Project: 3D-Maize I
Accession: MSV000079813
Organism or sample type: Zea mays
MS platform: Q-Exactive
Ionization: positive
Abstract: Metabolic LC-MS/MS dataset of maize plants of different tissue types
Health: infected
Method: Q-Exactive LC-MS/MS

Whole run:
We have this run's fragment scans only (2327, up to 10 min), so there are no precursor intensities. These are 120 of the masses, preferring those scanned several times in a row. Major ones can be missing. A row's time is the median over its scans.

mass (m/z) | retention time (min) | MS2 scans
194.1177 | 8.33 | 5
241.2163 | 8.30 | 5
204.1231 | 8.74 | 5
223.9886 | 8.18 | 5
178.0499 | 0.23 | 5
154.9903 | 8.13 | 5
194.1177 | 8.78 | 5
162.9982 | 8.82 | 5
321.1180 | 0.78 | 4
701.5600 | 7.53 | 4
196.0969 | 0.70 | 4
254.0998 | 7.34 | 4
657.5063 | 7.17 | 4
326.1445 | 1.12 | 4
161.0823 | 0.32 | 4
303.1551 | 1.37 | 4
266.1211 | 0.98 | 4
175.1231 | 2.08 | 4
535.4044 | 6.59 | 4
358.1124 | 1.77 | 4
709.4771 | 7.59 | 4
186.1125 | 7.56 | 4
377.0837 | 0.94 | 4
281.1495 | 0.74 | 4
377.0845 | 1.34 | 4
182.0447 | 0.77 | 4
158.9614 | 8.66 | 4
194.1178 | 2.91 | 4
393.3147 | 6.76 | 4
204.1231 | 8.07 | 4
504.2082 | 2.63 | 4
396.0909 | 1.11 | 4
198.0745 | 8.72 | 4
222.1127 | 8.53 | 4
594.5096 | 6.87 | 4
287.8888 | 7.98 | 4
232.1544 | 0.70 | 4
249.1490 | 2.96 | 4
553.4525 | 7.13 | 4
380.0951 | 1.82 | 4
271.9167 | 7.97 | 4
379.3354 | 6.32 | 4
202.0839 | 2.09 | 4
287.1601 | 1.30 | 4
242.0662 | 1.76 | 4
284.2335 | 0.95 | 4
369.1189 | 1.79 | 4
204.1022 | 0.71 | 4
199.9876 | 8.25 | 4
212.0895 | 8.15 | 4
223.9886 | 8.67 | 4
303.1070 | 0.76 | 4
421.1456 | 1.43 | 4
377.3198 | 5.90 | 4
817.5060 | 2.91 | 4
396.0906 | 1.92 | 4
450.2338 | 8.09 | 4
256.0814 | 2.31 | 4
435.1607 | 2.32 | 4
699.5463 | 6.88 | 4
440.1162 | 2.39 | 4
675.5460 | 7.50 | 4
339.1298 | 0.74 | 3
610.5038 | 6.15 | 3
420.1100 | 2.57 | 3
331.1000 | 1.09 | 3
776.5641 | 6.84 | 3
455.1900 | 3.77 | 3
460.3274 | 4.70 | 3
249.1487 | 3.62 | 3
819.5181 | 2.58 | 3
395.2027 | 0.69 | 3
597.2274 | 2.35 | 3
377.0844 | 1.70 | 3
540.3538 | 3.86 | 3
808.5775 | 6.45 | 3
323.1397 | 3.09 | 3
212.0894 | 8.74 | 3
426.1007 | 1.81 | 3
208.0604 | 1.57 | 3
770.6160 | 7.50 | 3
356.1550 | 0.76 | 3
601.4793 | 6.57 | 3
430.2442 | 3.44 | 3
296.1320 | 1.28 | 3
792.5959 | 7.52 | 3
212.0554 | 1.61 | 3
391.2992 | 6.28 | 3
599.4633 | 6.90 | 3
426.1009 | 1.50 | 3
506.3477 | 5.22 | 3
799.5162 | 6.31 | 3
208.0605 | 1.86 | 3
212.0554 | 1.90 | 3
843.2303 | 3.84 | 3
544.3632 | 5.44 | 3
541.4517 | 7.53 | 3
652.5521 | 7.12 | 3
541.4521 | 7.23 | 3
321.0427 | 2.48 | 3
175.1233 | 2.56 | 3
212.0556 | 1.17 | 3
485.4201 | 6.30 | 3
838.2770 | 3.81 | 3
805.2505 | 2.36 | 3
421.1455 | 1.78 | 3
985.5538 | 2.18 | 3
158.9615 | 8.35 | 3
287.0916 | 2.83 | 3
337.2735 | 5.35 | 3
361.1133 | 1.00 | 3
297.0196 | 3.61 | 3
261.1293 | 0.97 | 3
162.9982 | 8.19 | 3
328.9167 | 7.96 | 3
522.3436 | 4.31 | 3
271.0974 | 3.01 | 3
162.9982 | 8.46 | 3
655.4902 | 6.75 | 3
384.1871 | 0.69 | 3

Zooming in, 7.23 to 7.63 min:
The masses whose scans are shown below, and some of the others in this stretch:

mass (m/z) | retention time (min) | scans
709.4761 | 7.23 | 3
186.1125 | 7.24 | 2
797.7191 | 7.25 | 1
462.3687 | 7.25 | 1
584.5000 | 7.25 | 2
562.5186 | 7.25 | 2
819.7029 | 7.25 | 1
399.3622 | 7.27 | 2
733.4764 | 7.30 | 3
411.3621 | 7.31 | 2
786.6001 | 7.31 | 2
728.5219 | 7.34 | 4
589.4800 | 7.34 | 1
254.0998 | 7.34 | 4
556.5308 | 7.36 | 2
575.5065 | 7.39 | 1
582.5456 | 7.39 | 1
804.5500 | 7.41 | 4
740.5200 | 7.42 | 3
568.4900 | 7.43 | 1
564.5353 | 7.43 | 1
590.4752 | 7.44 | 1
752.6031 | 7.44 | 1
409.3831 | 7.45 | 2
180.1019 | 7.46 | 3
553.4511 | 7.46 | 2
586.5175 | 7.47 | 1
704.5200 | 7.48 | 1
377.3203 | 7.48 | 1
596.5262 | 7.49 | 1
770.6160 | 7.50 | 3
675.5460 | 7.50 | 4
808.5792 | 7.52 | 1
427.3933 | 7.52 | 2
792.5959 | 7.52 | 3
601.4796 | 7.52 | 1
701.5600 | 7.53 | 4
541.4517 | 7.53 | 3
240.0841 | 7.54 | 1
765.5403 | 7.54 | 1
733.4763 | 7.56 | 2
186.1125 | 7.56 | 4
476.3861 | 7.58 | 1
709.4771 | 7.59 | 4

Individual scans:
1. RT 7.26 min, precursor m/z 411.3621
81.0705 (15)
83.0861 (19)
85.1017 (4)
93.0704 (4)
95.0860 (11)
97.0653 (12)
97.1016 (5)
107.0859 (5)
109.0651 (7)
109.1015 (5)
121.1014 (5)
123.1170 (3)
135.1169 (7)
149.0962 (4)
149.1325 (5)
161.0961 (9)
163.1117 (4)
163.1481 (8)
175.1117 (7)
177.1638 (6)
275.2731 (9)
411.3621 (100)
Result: C29H47O+; most likely C29H46O as [M+H]+. No structure assigned. Likely class: Steroids and steroid derivatives.
Structure candidates for C29H46O [M+H]+, most likely first: Stigmasta-4,6-dien-3-one, CCC(CCC(C)C1CCC2C3C=CC4=CC(=O)CCC4(C)C3CCC12C)C(C)C, p=40% | Stigmasta-3,5-dien-7-one, CCC(CCC(C)C1CCC2C3C(=O)C=C4C=CCCC4(C)C3CCC12C)C(C)C, p=6% | CCC(CCC(C)C1CCC2C3CC(=O)C4=CC=CCC4(C)C3CCC12C)C(C)C, p=4% | not listed, p=50%
Annotated peaks: 81.0705 C6H9+ | 83.0861 C6H11+ | 85.1017 C6H13+ | 93.0704 C7H9+ | 95.0860 C7H11+ | 97.0653 C6H9O+ | 97.1016 C7H13+ | 107.0859 C8H11+ | 109.0651 C7H9O+ | 109.1015 C8H13+ | 121.1014 C9H13+ | 123.1170 C9H15+ | 135.1169 C10H15+ | 149.0962 C10H13O+ | 149.1325 C11H17+ | 161.0961 C11H13O+ | 163.1117 C11H15O+ | 163.1481 C12H19+ | 175.1117 C12H15O+ | 177.1638 C13H21+ | 275.2731 C20H35+ | 411.3621 C29H47O+ (precursor)

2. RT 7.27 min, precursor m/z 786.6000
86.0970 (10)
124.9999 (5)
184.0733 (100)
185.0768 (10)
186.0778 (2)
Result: Lipid: PC 36:2 (C44H84NO8P, [M+H]+).
Annotated peaks: 86.0970 C5H12N+ | 124.9999 C2H6O4P+ | 184.0733 C5H15NO4P+

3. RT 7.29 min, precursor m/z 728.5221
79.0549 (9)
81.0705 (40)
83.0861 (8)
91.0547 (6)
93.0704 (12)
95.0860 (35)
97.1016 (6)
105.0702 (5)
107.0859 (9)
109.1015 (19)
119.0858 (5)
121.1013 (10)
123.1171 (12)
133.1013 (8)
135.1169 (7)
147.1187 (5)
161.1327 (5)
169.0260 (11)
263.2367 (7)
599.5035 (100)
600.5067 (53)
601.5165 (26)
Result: [M+NH4]+ of C40H71O8P; probably CCCCCC=CCC=CCCCCCCCC(=O)OCC(COP(=O)(O)OC)OC(=O)CCCCCCCC=CCC=CCCCCC or a near isomer.
Annotated peaks: 79.0549 C6H7+ | 81.0705 C6H9+ | 83.0861 C6H11+ | 91.0547 C7H7+ | 93.0704 C7H9+ | 95.0860 C7H11+ | 97.1016 C7H13+ | 105.0702 C8H9+ | 107.0859 C8H11+ | 109.1015 C8H13+ | 119.0858 C9H11+ | 121.1013 C9H13+ | 123.1171 C9H15+ | 133.1013 C10H13+ | 135.1169 C10H15+ | 161.1327 C12H17+ | 169.0260 C4H10O5P+ | 263.2367 C18H31O+ | 599.5035 C39H67O4+

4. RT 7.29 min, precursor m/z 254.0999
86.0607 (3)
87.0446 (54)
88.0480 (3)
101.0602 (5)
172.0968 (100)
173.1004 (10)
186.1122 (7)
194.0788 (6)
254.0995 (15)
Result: [M+Na]+ of C10H17NO5; best candidate, uncertain: 2-[acetyl(2-acetyloxyethyl)amino]ethyl acetate, CC(=O)OCCN(CCOC(C)=O)C(C)=O. Likely class: Carboxylic acids and derivatives.
Structure candidates for C10H17NO5 [M+Na]+, most likely first: 2-[acetyl(2-acetyloxyethyl)amino]ethyl acetate, CC(=O)OCCN(CCOC(C)=O)C(C)=O, p=65% | not listed, p=35%
Annotated peaks: 87.0446 C4H7O2+ | 101.0602 C5H9O2+ | 172.0968 C8H14NO3+ (loss of C2H3NaO2) | 186.1122 C9H16NO3+ (loss of CHNaO2) | 194.0788 C8H13NNaO3+ (loss of C2H4O2) | 254.0995 C10H17NNaO5+ (precursor)

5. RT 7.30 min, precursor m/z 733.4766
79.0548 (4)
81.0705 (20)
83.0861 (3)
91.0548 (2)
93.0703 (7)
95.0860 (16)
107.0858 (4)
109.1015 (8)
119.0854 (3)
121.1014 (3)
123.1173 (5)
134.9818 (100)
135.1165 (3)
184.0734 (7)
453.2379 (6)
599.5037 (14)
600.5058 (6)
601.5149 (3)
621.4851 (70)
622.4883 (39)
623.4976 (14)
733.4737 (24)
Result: [M+Na]+ of C40H71O8P; a weak lead is CCCCCC=CCC=CCCCCCCCC(=O)OCC(COP(=O)(O)OC)OC(=O)CCCCCCCC=CCC=CCCCCC or something close to it. A better scan would help confirm this.
Annotated peaks: 79.0548 C6H7+ | 81.0705 C6H9+ | 93.0703 C7H9+ | 95.0860 C7H11+ | 109.1015 C8H13+ | 123.1173 C9H15+ | 134.9818 CH5NaO4P+ | 453.2379 C22H39NaO6P+ | 733.4737 C40H71NaO8P+ (precursor)

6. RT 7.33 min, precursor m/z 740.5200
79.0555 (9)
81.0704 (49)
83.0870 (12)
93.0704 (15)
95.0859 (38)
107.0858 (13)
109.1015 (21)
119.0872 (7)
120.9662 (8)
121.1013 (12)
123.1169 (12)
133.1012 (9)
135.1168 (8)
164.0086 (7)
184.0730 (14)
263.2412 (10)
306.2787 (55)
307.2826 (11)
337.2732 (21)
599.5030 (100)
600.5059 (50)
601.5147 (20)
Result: The ion is C41H75NO8P+. Likely class: Glycerophospholipids.
Annotated peaks: 81.0704 C6H9+ | 93.0704 C7H9+ | 95.0859 C7H11+ | 107.0858 C8H11+ | 109.1015 C8H13+ | 121.1013 C9H13+ | 123.1169 C9H15+ | 133.1012 C10H13+ | 135.1168 C10H15+ | 184.0730 C5H15NO4P+ | 306.2787 C20H36NO+ | 337.2732 C21H37O3+ | 599.5030 C39H67O4+

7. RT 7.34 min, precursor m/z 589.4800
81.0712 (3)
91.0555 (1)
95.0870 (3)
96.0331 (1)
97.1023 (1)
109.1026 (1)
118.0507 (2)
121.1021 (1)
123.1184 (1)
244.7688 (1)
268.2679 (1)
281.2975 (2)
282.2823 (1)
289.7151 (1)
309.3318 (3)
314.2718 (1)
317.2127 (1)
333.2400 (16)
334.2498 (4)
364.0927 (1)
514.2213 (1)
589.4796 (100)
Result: Ion formula probably C35H66NaO5+.
Annotated peaks: 97.1023 C7H13+ | 121.1021 C9H13+ | 333.2400 C19H34NaO3+ | 589.4796 C35H66NaO5+ (precursor)

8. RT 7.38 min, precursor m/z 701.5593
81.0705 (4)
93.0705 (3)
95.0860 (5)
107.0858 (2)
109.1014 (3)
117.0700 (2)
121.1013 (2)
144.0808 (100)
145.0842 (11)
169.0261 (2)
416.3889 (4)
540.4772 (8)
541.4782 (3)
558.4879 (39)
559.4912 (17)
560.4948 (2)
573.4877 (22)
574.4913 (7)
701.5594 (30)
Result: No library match. Candidate ion formulas, none certain: C39H78N2O6P+ 0.64. If right, neutral C39H77N2O6P, [M+H]+. If C39H78N2O6P+: assigned ions: 558.4879 C36H64NO3+, 540.4772 C36H62NO2+, 416.3889 C28H50NO+, 144.0808 C10H10N+, 95.0860 C7H11+, 81.0705 C6H9+.

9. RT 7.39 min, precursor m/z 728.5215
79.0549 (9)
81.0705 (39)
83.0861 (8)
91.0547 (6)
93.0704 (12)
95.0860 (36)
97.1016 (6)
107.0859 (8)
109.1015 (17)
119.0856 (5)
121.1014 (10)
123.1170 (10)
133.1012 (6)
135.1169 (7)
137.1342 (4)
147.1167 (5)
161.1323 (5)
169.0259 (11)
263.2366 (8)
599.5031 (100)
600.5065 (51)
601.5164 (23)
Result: [M+NH4]+ of C40H71O8P; probably CCCCCC=CCC=CCCCCCCCC(=O)OCC(COP(=O)(O)OC)OC(=O)CCCCCCCC=CCC=CCCCCC or a near isomer.
Annotated peaks: 79.0549 C6H7+ | 81.0705 C6H9+ | 83.0861 C6H11+ | 91.0547 C7H7+ | 93.0704 C7H9+ | 95.0860 C7H11+ | 97.1016 C7H13+ | 107.0859 C8H11+ | 109.1015 C8H13+ | 119.0856 C9H11+ | 121.1014 C9H13+ | 123.1170 C9H15+ | 133.1012 C10H13+ | 135.1169 C10H15+ | 147.1167 C11H15+ | 161.1323 C12H17+ | 169.0259 C4H10O5P+ | 263.2366 C18H31O+ | 599.5031 C39H67O4+

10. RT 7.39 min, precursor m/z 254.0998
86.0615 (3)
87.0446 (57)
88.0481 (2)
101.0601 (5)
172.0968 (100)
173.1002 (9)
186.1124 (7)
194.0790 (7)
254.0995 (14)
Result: [M+Na]+ of C10H17NO5; best candidate, uncertain: 2-[acetyl(2-acetyloxyethyl)amino]ethyl acetate, CC(=O)OCCN(CCOC(C)=O)C(C)=O. Likely class: Carboxylic acids and derivatives.
Structure candidates for C10H17NO5 [M+Na]+, most likely first: 2-[acetyl(2-acetyloxyethyl)amino]ethyl acetate, CC(=O)OCCN(CCOC(C)=O)C(C)=O, p=65% | not listed, p=35%
Annotated peaks: 87.0446 C4H7O2+ | 101.0601 C5H9O2+ | 172.0968 C8H14NO3+ (loss of C2H3NaO2) | 186.1124 C9H16NO3+ (loss of CHNaO2) | 194.0790 C8H13NNaO3+ (loss of C2H4O2) | 254.0995 C10H17NNaO5+ (precursor)

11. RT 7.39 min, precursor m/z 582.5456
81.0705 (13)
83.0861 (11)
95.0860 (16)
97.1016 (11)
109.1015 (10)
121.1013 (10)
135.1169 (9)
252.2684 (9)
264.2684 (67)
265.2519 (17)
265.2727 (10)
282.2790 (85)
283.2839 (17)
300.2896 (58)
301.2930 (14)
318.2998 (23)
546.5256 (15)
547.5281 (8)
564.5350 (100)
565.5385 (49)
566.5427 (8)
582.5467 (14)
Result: The ion is C36H72NO4+. Likely class: Sphingolipids.
Annotated peaks: 81.0705 C6H9+ | 83.0861 C6H11+ | 95.0860 C7H11+ | 97.1016 C7H13+ | 109.1015 C8H13+ | 121.1013 C9H13+ | 135.1169 C10H15+ | 252.2684 C17H34N+ | 264.2684 C18H34N+ | 282.2790 C18H36NO+ | 300.2896 C18H38NO2+ | 318.2998 C18H40NO3+ | 546.5256 C36H68NO2+ (loss of 2 H2O) | 564.5350 C36H70NO3+ (loss of H2O) | 582.5467 C36H72NO4+ (precursor)

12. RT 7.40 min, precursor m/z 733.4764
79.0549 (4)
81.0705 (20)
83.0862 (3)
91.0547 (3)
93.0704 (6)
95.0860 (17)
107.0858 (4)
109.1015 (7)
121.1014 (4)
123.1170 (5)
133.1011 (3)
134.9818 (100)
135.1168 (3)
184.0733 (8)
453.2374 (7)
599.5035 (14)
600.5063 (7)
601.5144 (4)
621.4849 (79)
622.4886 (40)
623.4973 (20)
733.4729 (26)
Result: [M+Na]+ of C40H71O8P; a weak lead is CCCCCC=CCC=CCCCCCCCC(=O)OCC(COP(=O)(O)OC)OC(=O)CCCCCCCC=CCC=CCCCCC or something close to it. A better scan would help confirm this.
Annotated peaks: 79.0549 C6H7+ | 81.0705 C6H9+ | 93.0704 C7H9+ | 95.0860 C7H11+ | 109.1015 C8H13+ | 121.1014 C9H13+ | 123.1170 C9H15+ | 134.9818 CH5NaO4P+ | 453.2374 C22H39NaO6P+ | 733.4729 C40H71NaO8P+ (precursor)

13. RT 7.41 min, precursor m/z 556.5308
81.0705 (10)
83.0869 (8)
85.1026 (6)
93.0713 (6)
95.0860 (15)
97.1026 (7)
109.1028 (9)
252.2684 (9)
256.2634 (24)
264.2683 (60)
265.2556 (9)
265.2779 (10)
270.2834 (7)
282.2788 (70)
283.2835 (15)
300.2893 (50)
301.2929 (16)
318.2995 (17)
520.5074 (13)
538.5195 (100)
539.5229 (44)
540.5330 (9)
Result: Probably Cer 34:0;O3, C34H69NO4, as [M+H]+.
Annotated peaks: 81.0705 C6H9+ | 95.0860 C7H11+ | 252.2684 C17H34N+ | 256.2634 C16H34NO+ | 264.2683 C18H34N+ | 282.2788 C18H36NO+ | 300.2893 C18H38NO2+ | 538.5195 C34H68NO3+ (loss of H2O)

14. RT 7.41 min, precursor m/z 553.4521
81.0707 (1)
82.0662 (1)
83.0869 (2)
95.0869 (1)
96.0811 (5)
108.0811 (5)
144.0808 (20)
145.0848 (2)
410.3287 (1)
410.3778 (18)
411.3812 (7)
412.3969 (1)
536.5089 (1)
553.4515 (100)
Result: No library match. No formula scored well. Fragments with one fitting formula: 144.0808 C10H10N+, 108.0811 C7H10N+, 96.0811 C6H10N+.

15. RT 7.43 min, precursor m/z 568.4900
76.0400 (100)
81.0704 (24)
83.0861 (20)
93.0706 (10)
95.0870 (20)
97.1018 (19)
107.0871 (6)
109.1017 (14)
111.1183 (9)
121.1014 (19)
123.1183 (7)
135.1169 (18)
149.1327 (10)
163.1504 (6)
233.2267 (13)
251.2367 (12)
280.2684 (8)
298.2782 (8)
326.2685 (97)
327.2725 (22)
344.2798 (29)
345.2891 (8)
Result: C34H66NO5+; most likely C34H65NO5 as [M+H]+. No structure assigned. Likely class: Carboxylic acids and derivatives.
Structure candidates for C34H65NO5 [M+H]+, most likely first: CC(C)CCCCCCCCCCCC(=O)OC(CCCCCCCCCCCC(C)C)CC(=O)NCC(=O)O, p=48% | not listed, p=52%
Annotated peaks: 76.0400 C2H6NO2+ | 81.0704 C6H9+ | 83.0861 C6H11+ | 93.0706 C7H9+ | 97.1018 C7H13+ | 109.1017 C8H13+ | 121.1014 C9H13+ | 135.1169 C10H15+ | 149.1327 C11H17+ | 233.2267 C17H29+ | 251.2367 C17H31O+ | 326.2685 C19H36NO3+ | 344.2798 C19H38NO4+

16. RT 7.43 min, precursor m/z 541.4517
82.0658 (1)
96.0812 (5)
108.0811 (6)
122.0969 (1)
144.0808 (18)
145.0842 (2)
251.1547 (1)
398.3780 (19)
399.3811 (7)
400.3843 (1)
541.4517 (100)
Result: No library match. No formula scored well. Fragments with one fitting formula: 144.0808 C10H10N+, 108.0811 C7H10N+, 96.0812 C6H10N+.

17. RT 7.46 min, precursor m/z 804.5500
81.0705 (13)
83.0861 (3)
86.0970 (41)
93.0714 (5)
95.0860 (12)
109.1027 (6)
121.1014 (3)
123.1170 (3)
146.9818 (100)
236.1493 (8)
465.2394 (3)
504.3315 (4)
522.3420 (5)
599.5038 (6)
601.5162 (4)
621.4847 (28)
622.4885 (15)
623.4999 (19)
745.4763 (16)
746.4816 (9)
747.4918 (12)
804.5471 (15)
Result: Tentatively the lipid PC 36:4 (C44H80NO8P, [M+Na]+).
Annotated peaks: 81.0705 C6H9+ | 86.0970 C5H12N+ | 95.0860 C7H11+ | 146.9818 C2H5NaO4P+ | 236.1493 C10H22NO5+ | 804.5471 C44H80NNaO8P+ (precursor)

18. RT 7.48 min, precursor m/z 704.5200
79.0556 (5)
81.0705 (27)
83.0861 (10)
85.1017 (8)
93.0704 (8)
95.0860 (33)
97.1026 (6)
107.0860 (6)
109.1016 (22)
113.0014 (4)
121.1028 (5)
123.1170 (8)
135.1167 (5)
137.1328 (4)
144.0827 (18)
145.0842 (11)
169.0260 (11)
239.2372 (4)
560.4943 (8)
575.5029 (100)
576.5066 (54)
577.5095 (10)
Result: [M+NH4]+ of C38H71O8P; a weak lead is CCCCCC=CCC=CCCCCCCCC(=O)OC(COC(=O)CCCCCCCCCCCCCCC)COP(=O)(O)OC or something close to it. Likely class: Glycerophospholipids.
Annotated peaks: 81.0705 C6H9+ | 83.0861 C6H11+ | 85.1017 C6H13+ | 93.0704 C7H9+ | 95.0860 C7H11+ | 107.0860 C8H11+ | 109.1016 C8H13+ | 123.1170 C9H15+ | 135.1167 C10H15+ | 169.0260 C4H10O5P+ | 575.5029 C37H67O4+

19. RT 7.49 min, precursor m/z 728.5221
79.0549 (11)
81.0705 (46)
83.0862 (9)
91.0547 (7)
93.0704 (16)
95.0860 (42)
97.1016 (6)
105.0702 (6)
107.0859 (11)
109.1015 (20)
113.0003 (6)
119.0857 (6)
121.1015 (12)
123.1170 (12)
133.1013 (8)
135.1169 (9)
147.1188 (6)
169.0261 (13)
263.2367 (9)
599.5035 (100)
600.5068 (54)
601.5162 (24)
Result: Ion formula probably C40H75NO8P+.
Annotated peaks: 79.0549 C6H7+ | 81.0705 C6H9+ | 83.0862 C6H11+ | 91.0547 C7H7+ | 93.0704 C7H9+ | 95.0860 C7H11+ | 97.1016 C7H13+ | 105.0702 C8H9+ | 107.0859 C8H11+ | 109.1015 C8H13+ | 113.0003 CH6O4P+ | 119.0857 C9H11+ | 121.1015 C9H13+ | 123.1170 C9H15+ | 133.1013 C10H13+ | 135.1169 C10H15+ | 169.0261 C4H10O5P+ | 263.2367 C18H31O+ | 599.5035 C39H67O4+

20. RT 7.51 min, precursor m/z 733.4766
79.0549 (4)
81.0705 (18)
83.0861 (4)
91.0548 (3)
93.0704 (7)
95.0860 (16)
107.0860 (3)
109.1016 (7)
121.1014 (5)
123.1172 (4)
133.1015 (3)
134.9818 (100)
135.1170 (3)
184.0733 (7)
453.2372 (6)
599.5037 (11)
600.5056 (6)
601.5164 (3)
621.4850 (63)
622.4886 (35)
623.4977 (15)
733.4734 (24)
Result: [M+Na]+ of C40H71O8P; a weak lead is CCCCCC=CCC=CCCCCCCCC(=O)OCC(COP(=O)(O)OC)OC(=O)CCCCCCCC=CCC=CCCCCC or something close to it. A better scan would help confirm this.
Annotated peaks: 79.0549 C6H7+ | 81.0705 C6H9+ | 93.0704 C7H9+ | 95.0860 C7H11+ | 109.1016 C8H13+ | 121.1014 C9H13+ | 134.9818 CH5NaO4P+ | 453.2372 C22H39NaO6P+ | 733.4734 C40H71NaO8P+ (precursor)

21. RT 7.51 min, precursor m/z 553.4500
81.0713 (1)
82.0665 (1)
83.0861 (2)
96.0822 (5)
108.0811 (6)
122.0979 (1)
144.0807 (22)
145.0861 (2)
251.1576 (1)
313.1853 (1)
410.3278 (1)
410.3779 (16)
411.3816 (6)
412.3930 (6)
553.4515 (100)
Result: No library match. No formula scored well. Fragments with one fitting formula: 144.0807 C10H10N+, 108.0811 C7H10N+, 83.0861 C6H11+.

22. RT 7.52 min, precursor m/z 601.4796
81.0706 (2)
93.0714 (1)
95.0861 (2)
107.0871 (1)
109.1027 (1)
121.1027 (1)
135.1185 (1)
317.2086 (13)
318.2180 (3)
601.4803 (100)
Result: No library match. No formula scored well. Fragments with one fitting formula: 95.0861 C7H11+, 81.0706 C6H9+.

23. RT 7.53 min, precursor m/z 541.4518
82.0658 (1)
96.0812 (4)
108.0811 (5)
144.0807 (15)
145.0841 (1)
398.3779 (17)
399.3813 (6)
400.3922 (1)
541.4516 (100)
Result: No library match. No formula scored well. Fragments with one fitting formula: 144.0807 C10H10N+, 108.0811 C7H10N+, 96.0812 C6H10N+.

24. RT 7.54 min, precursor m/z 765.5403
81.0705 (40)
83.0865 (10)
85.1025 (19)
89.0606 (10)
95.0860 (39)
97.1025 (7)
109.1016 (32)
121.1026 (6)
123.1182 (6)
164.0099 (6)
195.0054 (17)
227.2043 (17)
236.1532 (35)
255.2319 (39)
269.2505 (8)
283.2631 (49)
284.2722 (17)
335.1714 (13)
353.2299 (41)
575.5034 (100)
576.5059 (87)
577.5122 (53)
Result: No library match. No formula scored well. Fragments with one fitting formula: 109.1016 C8H13+, 95.0860 C7H11+, 81.0705 C6H9+.

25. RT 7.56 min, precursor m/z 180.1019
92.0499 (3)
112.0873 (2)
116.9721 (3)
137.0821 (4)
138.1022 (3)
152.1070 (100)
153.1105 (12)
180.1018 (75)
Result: Likely fusaric acid, CCCCc1ccc(C(=O)O)nc1 (C10H13NO2, [M+H]+).
Structure candidates for C10H13NO2 [M+H]+, most likely first: fusaric acid, CCCCc1ccc(C(=O)O)nc1, p=76% | not listed, p=24%
Annotated peaks: 152.1070 C9H14NO+ (loss of CO) | 180.1018 C10H14NO2+ (precursor)

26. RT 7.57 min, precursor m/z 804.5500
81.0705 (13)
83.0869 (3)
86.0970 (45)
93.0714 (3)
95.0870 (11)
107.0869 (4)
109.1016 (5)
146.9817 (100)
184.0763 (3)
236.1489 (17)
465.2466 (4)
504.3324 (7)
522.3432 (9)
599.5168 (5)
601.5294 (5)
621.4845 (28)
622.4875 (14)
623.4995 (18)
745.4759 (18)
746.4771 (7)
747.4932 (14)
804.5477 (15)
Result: Tentatively the lipid PC 36:4 (C44H80NO8P, [M+Na]+).
Annotated peaks: 81.0705 C6H9+ | 86.0970 C5H12N+ | 109.1016 C8H13+ | 146.9817 C2H5NaO4P+ | 236.1489 C10H22NO5+ | 747.4932 C41H73NaO8P+ (loss of C3H7N) | 804.5477 C44H80NNaO8P+ (precursor)

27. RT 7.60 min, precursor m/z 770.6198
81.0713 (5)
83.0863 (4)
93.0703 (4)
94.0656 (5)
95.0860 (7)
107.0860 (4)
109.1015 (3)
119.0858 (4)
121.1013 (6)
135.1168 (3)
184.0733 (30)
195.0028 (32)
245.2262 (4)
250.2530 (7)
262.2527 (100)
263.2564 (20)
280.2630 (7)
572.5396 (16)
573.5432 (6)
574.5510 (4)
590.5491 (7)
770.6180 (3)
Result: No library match. No formula scored well. Fragments with one fitting formula: 121.1013 C9H13+, 95.0860 C7H11+, 94.0656 C6H8N+.

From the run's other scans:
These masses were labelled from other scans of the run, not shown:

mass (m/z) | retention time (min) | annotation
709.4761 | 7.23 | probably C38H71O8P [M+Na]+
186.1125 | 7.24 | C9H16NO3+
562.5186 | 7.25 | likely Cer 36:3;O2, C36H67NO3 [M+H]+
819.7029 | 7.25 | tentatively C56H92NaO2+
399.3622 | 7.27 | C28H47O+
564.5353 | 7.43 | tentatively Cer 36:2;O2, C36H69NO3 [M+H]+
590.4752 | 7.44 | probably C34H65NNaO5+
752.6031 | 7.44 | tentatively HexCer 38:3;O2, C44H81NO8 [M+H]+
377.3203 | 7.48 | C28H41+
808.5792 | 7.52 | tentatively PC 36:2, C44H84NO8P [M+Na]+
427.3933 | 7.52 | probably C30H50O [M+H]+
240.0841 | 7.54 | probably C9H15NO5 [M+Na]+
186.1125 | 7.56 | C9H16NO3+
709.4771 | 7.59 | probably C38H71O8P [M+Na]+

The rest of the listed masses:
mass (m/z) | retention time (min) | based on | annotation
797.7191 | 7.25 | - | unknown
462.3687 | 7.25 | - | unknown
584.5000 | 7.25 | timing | probably [M+Na]+ of the molecule that gives 562.5186 (likely Cer 36:3;O2)
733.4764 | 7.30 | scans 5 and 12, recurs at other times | tentatively CCCCCC=CCC=CCCCCCCCC(=O)OCC(COP(=O)(O)OC)OC(=O)CCCCCCCC=CCC=CCCCCC or an isomer, C40H71O8P [M+Na]+ (perhaps background, or a peak's tail)
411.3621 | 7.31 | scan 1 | probably C29H46O [M+H]+
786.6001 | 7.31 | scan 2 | PC 36:2, C44H84NO8P [M+H]+
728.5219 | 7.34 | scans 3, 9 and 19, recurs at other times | likely CCCCCC=CCC=CCCCCCCCC(=O)OCC(COP(=O)(O)OC)OC(=O)CCCCCCCC=CCC=CCCCCC or an isomer, C40H71O8P [M+NH4]+ (perhaps background, or a peak's tail)
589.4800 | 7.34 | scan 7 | tentatively C35H66NaO5+
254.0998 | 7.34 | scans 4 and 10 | tentatively 2-[acetyl(2-acetyloxyethyl)amino]ethyl acetate, C10H17NO5 [M+Na]+, usually a lab contaminant
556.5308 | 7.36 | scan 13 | likely Cer 34:0;O3, C34H69NO4 [M+H]+
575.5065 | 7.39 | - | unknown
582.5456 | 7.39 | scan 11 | C36H72NO4+
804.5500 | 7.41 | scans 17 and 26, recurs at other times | tentatively PC 36:4, C44H80NO8P [M+Na]+ (perhaps background, or a peak's tail)
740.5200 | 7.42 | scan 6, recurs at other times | C41H75NO8P+ (perhaps background, or a peak's tail)
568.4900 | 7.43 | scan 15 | probably C34H65NO5 [M+H]+
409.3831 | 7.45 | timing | probably [M+H-H2O]+ of the molecule that gives 427.3933 (C30H50O)
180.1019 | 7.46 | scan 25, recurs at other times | likely fusaric acid, C10H13NO2 [M+H]+ (perhaps background, or a peak's tail)
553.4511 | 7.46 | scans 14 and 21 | unknown
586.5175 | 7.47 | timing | probably [M+Na]+ of the molecule that gives 564.5353 (tentatively Cer 36:2;O2)
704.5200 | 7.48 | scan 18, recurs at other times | tentatively CCCCCC=CCC=CCCCCCCCC(=O)OC(COC(=O)CCCCCCCCCCCCCCC)COP(=O)(O)OC or an isomer, C38H71O8P [M+NH4]+ (perhaps background, or a peak's tail)
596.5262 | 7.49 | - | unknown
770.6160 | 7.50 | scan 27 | unknown
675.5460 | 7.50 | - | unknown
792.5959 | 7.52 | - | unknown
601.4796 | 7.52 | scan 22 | unknown
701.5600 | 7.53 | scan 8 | unknown
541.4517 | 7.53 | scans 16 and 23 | unknown
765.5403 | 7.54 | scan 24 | unknown
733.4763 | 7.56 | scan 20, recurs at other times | tentatively CCCCCC=CCC=CCCCCCCCC(=O)OCC(COP(=O)(O)OC)OC(=O)CCCCCCCC=CCC=CCCCCC or an isomer, C40H71O8P [M+Na]+ (perhaps background, or a peak's tail)
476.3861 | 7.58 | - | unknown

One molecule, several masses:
- At 7.25 min, 2 masses probably come from one molecule, likely Cer 36:3;O2 (C36H67NO3): 562.5186 [M+H]+ and 584.5000 [M+Na]+.
- At 7.43 min, 2 masses probably come from one molecule, tentatively Cer 36:2;O2 (C36H69NO3): 564.5353 [M+H]+ and 586.5175 [M+Na]+.
- At 7.52 min, 2 masses probably come from one molecule, C30H50O: 427.3933 [M+H]+ and 409.3831 [M+H-H2O]+.